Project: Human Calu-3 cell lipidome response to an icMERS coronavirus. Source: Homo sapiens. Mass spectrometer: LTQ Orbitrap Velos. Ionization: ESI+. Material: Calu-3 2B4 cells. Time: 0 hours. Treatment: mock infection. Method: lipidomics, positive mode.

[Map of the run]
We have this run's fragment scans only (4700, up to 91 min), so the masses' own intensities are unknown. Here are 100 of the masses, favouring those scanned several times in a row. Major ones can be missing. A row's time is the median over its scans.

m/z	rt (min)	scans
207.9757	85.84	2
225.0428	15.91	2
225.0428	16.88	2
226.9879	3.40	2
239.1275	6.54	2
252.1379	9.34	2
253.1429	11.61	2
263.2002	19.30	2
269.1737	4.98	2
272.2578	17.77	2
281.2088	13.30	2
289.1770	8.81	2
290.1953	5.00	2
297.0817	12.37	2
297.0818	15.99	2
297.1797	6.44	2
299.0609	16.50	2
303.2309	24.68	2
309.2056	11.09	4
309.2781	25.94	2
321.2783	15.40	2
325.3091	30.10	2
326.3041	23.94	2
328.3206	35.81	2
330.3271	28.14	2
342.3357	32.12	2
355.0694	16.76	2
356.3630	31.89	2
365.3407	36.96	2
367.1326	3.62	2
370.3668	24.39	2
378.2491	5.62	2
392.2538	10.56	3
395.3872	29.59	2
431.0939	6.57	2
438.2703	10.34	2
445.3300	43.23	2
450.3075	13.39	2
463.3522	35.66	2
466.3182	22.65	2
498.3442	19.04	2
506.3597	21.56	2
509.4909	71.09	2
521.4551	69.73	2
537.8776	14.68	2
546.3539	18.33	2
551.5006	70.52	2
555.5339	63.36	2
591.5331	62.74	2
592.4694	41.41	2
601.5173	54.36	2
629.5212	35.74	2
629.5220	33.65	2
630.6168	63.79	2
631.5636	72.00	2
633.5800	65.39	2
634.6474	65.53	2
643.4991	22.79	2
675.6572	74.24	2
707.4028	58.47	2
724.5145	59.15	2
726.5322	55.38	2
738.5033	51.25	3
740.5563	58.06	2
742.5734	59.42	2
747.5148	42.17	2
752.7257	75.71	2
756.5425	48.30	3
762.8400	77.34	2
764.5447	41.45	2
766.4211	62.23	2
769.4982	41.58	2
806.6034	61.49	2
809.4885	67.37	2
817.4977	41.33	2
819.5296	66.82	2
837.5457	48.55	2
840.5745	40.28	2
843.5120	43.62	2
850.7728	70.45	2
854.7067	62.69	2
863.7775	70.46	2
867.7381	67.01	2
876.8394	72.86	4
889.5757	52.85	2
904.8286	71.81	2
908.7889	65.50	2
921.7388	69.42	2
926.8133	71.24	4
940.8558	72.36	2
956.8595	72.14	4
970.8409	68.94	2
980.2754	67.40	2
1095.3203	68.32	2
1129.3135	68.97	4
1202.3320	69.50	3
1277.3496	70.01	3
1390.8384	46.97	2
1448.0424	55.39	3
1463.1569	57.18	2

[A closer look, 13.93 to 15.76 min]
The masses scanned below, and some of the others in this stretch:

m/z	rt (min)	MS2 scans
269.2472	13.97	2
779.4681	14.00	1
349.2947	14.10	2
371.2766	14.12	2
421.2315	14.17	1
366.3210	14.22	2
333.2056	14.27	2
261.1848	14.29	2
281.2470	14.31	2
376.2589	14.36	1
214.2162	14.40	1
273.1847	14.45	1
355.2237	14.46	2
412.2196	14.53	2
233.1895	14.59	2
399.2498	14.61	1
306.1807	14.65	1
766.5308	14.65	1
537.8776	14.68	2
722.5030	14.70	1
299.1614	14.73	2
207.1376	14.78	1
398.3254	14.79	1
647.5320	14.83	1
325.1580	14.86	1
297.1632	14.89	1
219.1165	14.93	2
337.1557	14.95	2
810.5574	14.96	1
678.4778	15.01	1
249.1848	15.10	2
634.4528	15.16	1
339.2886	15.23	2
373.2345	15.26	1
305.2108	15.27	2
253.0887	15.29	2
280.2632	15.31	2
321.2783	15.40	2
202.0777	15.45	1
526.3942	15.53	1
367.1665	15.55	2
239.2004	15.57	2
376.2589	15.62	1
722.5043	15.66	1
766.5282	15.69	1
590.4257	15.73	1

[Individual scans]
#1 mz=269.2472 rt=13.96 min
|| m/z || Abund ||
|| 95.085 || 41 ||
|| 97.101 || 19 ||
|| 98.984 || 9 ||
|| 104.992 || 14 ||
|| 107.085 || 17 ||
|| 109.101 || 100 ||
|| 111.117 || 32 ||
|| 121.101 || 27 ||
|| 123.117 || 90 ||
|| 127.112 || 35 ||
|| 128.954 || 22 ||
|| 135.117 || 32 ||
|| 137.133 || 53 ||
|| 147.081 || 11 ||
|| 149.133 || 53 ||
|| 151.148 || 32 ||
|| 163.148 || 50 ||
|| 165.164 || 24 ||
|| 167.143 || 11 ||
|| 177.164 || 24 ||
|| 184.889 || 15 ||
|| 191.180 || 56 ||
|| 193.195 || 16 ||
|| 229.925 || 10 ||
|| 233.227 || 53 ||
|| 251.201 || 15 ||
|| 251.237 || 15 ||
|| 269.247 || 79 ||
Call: C17H33O2+; most likely C17H32O2 as [M+H]+. No structure assigned. (p = 0.84).
Annotated peaks: 269.247: precursor; 251.237: C17H31O+ loss of H2O; 233.227: C17H29+ loss of 2 H2O; 193.195: C14H25+ loss of C3H8O2; 191.180: C14H23+; 167.143: C11H19O+; 165.164: C12H21+; 151.148: C11H19+; 137.133: C10H17+; 135.117: C10H15+; 127.112: C8H15O+; 123.117: C9H15+; 121.101: C9H13+; 111.117: C8H15+; 109.101: C8H13+; 107.085: C8H11+; 97.101: C7H13+; 95.085: C7H11+

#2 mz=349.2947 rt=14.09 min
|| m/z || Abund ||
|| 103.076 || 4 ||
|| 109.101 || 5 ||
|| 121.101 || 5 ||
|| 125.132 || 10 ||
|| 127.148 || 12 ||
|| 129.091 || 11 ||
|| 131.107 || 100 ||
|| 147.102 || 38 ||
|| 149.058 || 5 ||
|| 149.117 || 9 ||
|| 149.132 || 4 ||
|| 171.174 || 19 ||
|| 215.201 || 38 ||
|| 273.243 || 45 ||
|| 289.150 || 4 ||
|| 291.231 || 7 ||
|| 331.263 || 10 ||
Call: Ranked ion formulas (unconfirmed): C19H41O5+ 0.50. If right, neutral C19H40O5, [M+H]+. If C19H41O5+: assigned product ions: 273.243 C16H33O3+, 215.201 C13H27O2+, 171.174 C11H23O+, 149.117 C7H17O3+, 147.102 C7H15O3+, 131.107 C7H15O2+, 129.091 C7H13O2+, 127.148 C9H19+, 125.132 C9H17+, 121.101 C9H13+, 109.101 C8H13+. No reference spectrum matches.

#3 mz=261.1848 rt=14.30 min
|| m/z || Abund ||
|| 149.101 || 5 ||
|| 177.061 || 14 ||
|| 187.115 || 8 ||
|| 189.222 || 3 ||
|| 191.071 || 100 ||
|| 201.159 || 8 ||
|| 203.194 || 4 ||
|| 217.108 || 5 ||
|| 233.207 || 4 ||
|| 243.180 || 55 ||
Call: Composition C17H25O2+; not identified further. A better scan would help confirm this. Some main peaks are unassigned, so the spectrum may be mixed.

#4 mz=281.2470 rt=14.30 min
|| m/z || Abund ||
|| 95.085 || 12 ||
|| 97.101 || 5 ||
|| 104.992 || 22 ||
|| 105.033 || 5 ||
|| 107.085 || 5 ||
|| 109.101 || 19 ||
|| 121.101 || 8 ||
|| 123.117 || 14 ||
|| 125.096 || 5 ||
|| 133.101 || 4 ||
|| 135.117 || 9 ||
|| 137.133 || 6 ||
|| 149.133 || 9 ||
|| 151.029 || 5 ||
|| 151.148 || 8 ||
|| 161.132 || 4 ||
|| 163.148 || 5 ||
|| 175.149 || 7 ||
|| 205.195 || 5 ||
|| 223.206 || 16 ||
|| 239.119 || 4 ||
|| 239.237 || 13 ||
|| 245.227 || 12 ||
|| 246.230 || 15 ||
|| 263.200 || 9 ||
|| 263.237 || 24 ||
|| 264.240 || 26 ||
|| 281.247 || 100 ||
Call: Composition C18H33O2+; not identified further. (p = 0.99).
Annotated peaks: 281.247: precursor; 263.237: C18H31O+ loss of H2O; 245.227: C18H29+ loss of 2 H2O; 239.237: C16H31O+ loss of C2H2O; 223.206: C15H27O+ loss of C3H6O; 205.195: C15H25+ loss of C3H8O2; 163.148: C12H19+; 151.148: C11H19+; 149.133: C11H17+; 137.133: C10H17+; 135.117: C10H15+; 133.101: C10H13+; 125.096: C8H13O+; 123.117: C9H15+; 121.101: C9H13+; 109.101: C8H13+; 107.085: C8H11+; 97.101: C7H13+; 95.085: C7H11+

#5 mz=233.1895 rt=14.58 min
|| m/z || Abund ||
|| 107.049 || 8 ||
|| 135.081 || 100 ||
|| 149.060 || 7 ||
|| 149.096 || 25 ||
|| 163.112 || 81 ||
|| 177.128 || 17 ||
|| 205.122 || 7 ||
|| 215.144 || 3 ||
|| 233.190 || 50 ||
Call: Composition C16H25O+; not identified further. (p = 1.00).
Annotated peaks: 233.190: precursor; 177.128: C12H17O+ loss of C4H8; 163.112: C11H15O+ loss of C5H10; 149.096: C10H13O+ loss of C6H12; 135.081: C9H11O+ loss of C7H14; 107.049: C7H7O+

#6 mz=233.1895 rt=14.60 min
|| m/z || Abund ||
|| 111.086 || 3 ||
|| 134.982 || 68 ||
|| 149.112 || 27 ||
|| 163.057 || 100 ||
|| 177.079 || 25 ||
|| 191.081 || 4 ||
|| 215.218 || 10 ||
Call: Composition C16H25O+; not identified further. A better scan would help confirm this. Some main peaks are unassigned, so the spectrum may be mixed.

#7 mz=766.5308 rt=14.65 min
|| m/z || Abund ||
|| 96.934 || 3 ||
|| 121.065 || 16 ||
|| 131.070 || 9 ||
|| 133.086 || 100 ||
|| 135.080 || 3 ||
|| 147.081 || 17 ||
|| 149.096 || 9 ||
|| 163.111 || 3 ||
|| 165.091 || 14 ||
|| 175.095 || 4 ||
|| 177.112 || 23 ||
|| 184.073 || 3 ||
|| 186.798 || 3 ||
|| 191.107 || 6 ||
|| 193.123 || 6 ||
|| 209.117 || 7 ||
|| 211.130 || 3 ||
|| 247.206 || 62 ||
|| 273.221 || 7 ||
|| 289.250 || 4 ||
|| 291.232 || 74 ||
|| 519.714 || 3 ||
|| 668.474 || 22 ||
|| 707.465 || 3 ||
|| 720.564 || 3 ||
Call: Composition C39H76NO13+; not identified further. (p = 0.97). Class: Phenol ethers.
Annotated peaks: 668.474: C37H66NO9+; 291.232: C19H31O2+; 273.221: C19H29O+; 247.206: C17H27O+; 209.117: C12H17O3+; 193.123: C12H17O2+; 191.107: C12H15O2+; 177.112: C8H17O4+; 165.091: C10H13O2+; 149.096: C10H13O+; 147.081: C10H11O+; 133.086: C6H13O3+; 131.070: C6H11O3+; 121.065: C8H9O+

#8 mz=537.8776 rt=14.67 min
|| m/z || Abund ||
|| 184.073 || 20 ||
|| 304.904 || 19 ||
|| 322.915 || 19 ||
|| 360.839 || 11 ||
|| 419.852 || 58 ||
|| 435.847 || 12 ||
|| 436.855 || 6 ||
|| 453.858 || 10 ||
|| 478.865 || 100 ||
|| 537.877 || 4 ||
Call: Reads as inorganic or metal-containing ion. (p = 0.80)

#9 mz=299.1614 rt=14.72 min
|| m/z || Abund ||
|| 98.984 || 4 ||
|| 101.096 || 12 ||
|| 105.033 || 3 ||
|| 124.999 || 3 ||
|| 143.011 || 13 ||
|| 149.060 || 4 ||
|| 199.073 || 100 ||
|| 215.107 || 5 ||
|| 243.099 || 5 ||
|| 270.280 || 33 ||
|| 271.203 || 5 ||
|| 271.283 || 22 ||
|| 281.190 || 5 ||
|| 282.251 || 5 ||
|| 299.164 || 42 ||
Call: Tentatively Bis(2-butoxyethyl) hydrogen phosphate, CCCCOCCOP(=O)(O)OCCOCCCC (C12H27O6P, [M+H]+). The call may need more than this one scan. (p = 0.51).
Possible structures for C12H27O6P [M+H]+ (probability): Bis(2-butoxyethyl) hydrogen phosphate, CCCCOCCOP(=O)(O)OCCOCCCC: 51%; not listed: 49%
Annotated peaks: 299.164: precursor; 243.099: C8H20O6P+ loss of C4H8; 199.073: C6H16O5P+; 149.060: C9H9O2+; 143.011: C2H8O5P+; 101.096: C6H13O+; 98.984: H4O4P+

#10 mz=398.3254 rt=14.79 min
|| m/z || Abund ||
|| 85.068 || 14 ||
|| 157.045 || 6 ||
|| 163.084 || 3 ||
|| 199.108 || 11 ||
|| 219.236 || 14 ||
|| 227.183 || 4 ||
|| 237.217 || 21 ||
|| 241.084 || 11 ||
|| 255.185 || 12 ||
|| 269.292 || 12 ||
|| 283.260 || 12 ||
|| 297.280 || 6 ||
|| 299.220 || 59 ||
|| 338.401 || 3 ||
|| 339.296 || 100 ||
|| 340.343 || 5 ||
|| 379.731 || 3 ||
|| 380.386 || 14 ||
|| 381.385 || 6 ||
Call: Composition C23H44NO4+; not identified further. A better scan would help confirm this.

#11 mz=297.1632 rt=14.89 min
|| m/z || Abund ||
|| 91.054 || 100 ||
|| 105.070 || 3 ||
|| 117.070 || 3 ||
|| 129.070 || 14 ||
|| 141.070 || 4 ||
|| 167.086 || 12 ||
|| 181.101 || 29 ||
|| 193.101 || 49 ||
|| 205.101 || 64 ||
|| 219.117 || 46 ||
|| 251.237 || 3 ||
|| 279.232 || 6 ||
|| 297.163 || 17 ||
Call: Composition C23H21+; not identified further. (p = 0.94).
Annotated peaks: 297.163: precursor; 219.117: C17H15+ loss of C6H6; 205.101: C16H13+ loss of C7H8; 193.101: C15H13+; 181.101: C14H13+; 167.086: C13H11+; 129.070: C10H9+; 91.054: C7H7+

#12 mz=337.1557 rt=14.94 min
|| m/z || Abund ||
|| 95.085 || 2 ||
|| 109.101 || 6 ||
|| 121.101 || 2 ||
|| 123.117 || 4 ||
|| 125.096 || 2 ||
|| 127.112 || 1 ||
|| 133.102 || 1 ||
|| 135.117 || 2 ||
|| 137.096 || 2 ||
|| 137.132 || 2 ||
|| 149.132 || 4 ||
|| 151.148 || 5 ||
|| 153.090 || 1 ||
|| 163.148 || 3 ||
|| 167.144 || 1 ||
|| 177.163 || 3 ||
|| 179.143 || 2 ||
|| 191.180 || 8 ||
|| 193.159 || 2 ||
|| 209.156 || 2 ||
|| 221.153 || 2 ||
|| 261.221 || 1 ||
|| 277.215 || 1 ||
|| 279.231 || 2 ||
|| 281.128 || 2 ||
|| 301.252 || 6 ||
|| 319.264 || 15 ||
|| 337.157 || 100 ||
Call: Low-mass fragments fit 163.148 C12H19+, 151.148 C11H19+, 149.132 C11H17+, 137.096 C9H13O+, 135.117 C10H15+, 133.102 C10H13+, 127.112 C8H15O+, 125.096 C8H13O+, 123.117 C9H15+, 121.101 C9H13+, 109.101 C8H13+, 95.085 C7H11+. No formula scored well. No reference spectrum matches.

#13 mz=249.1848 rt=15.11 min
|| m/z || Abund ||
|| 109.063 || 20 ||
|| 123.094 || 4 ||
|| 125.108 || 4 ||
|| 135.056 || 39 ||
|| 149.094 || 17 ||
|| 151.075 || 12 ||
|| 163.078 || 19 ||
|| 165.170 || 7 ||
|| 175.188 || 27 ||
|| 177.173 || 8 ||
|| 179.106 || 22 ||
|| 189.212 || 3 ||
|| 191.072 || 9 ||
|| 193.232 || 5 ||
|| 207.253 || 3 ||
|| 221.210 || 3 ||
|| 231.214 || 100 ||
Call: Composition C16H25O2+; not identified further. A better scan would help confirm this. Some main peaks are unassigned, so the spectrum may be mixed.

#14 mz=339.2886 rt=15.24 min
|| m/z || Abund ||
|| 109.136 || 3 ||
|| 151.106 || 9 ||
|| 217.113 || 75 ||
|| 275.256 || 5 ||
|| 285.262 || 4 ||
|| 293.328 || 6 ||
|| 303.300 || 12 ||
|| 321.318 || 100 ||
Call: Composition C21H39O3+; not identified further. A better scan would help confirm this. Some main peaks are unassigned, so the spectrum may be mixed.

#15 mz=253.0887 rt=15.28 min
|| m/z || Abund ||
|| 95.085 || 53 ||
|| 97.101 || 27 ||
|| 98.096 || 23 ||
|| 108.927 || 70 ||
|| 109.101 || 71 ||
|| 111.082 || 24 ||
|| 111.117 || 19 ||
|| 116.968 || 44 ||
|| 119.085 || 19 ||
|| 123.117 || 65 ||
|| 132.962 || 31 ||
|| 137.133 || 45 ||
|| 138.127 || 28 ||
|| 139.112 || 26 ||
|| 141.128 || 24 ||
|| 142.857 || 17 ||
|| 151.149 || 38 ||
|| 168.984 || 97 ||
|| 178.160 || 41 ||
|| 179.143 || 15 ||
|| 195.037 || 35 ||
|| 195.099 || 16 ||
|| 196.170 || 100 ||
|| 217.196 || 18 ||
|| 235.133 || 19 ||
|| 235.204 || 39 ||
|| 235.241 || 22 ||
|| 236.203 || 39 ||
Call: Low-mass fragments fit 139.112 C9H15O+, 123.117 C9H15+, 119.085 C9H11+, 111.117 C8H15+, 109.101 C8H13+, 97.101 C7H13+, 95.085 C7H11+. No formula scored well. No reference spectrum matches.

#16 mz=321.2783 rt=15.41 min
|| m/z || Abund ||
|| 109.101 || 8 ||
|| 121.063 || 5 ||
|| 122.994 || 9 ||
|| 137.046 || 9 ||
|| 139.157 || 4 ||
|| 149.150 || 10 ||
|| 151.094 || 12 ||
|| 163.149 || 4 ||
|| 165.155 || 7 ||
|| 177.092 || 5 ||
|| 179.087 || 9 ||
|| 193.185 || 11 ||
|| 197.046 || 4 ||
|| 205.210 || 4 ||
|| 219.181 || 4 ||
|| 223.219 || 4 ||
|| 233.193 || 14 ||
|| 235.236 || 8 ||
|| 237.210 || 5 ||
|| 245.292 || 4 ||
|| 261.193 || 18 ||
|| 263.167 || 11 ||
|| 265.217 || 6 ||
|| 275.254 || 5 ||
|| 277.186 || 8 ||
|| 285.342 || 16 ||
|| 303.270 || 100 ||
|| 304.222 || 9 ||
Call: Composition C21H37O2+; not identified further. A better scan would help confirm this.

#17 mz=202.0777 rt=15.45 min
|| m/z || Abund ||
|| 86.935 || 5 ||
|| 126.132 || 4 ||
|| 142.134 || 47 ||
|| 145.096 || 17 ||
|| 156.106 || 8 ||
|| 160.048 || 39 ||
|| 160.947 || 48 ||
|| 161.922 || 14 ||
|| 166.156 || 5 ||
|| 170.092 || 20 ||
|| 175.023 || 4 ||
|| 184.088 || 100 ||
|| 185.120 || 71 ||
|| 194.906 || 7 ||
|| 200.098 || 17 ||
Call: No formula scored well. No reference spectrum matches.

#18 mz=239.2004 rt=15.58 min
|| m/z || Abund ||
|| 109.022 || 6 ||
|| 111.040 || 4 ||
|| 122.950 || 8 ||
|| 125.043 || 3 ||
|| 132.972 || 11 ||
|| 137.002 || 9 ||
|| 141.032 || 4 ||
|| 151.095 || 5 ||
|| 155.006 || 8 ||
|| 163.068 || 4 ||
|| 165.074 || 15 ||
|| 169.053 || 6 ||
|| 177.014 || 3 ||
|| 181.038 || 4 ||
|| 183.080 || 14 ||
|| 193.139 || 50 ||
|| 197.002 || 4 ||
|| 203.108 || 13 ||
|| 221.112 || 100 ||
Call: Composition C15H27O2+; not identified further. A better scan would help confirm this. Some main peaks are unassigned, so the spectrum may be mixed.

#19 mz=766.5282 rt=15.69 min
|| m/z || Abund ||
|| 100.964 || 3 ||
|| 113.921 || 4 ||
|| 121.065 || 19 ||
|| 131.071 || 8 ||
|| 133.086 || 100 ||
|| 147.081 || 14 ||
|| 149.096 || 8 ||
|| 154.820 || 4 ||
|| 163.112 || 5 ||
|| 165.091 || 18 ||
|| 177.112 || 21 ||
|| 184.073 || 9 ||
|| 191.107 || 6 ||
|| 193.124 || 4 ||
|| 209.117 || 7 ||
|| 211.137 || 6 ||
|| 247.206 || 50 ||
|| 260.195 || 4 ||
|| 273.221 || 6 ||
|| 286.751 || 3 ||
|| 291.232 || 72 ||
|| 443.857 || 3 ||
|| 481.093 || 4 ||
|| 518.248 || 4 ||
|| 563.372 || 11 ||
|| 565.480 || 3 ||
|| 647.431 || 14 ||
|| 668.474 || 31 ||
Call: Composition C39H76NO13+; not identified further. (p = 0.97). Class: Phenol ethers.
Annotated peaks: 668.474: C37H66NO9+; 291.232: C19H31O2+; 273.221: C19H29O+; 247.206: C17H27O+; 209.117: C12H17O3+; 191.107: C12H15O2+; 177.112: C8H17O4+; 165.091: C10H13O2+; 163.112: C11H15O+; 149.096: C10H13O+; 147.081: C10H11O+; 133.086: C6H13O3+; 131.071: C6H11O3+; 121.065: C8H9O+

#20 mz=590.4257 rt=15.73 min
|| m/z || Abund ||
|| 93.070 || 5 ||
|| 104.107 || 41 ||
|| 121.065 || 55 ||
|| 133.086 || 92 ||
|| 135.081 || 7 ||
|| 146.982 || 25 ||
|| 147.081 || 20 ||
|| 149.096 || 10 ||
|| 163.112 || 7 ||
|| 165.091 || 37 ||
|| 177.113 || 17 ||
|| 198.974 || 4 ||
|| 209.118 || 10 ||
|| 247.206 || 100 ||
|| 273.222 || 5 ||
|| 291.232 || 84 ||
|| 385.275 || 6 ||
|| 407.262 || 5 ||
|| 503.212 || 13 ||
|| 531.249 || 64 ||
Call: Composition C31H60NO9+; not identified further. (p = 0.98). Class: Phenol ethers.
Annotated peaks: 291.232: C19H31O2+; 273.222: C19H29O+; 247.206: C17H27O+; 209.118: C12H17O3+; 165.091: C10H13O2+; 163.112: C11H15O+; 149.096: C10H13O+; 147.081: C10H11O+; 135.081: C9H11O+; 121.065: C8H9O+; 93.070: C7H9+

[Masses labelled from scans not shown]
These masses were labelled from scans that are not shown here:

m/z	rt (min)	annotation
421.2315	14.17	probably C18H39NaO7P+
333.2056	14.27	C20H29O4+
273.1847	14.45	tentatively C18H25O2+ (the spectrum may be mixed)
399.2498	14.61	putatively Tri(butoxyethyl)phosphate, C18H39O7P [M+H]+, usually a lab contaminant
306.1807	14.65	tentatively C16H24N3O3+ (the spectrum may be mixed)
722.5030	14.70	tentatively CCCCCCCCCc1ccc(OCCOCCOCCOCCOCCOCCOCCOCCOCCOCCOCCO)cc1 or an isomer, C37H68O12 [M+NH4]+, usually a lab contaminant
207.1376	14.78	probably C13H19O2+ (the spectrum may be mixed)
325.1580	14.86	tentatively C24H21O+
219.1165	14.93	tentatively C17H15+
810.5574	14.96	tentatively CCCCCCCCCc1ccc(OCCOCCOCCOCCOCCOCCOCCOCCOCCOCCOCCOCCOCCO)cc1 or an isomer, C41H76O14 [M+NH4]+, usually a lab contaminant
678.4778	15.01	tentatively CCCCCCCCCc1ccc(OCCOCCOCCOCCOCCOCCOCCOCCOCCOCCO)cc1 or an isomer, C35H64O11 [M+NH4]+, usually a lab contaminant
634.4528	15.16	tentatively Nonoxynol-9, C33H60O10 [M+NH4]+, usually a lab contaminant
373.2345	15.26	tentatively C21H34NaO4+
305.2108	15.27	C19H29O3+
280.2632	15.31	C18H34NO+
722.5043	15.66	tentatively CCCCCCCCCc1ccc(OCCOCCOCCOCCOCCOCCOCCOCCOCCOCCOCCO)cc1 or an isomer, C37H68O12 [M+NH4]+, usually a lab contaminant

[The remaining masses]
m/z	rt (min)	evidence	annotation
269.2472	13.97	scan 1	probably C17H32O2 [M+H]+
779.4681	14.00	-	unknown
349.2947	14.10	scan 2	unknown
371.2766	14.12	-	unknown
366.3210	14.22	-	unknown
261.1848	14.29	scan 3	probably C17H25O2+ (the spectrum may be mixed)
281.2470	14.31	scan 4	C18H33O2+
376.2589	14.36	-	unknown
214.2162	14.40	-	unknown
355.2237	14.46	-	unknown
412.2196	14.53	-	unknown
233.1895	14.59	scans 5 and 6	C16H25O+
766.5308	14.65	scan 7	C39H76NO13+
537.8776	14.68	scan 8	probably an inorganic or metal-containing ion
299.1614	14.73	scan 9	tentatively Bis(2-butoxyethyl) hydrogen phosphate, C12H27O6P [M+H]+, usually a lab contaminant
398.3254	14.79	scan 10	probably C23H44NO4+
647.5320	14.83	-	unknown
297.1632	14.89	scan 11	C23H21+
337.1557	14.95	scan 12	unknown
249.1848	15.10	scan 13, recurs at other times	probably C16H25O2+ (the spectrum may be mixed) (perhaps background, or a peak's tail)
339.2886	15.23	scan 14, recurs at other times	probably C21H39O3+ (the spectrum may be mixed) (perhaps background, or a peak's tail)
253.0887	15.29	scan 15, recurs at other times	unknown (perhaps background, or a peak's tail)
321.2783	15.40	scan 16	probably C21H37O2+
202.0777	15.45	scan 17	unknown
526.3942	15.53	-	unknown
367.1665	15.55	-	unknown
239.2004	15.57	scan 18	probably C15H27O2+ (the spectrum may be mixed)
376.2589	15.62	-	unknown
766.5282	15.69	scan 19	C39H76NO13+
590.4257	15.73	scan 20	C31H60NO9+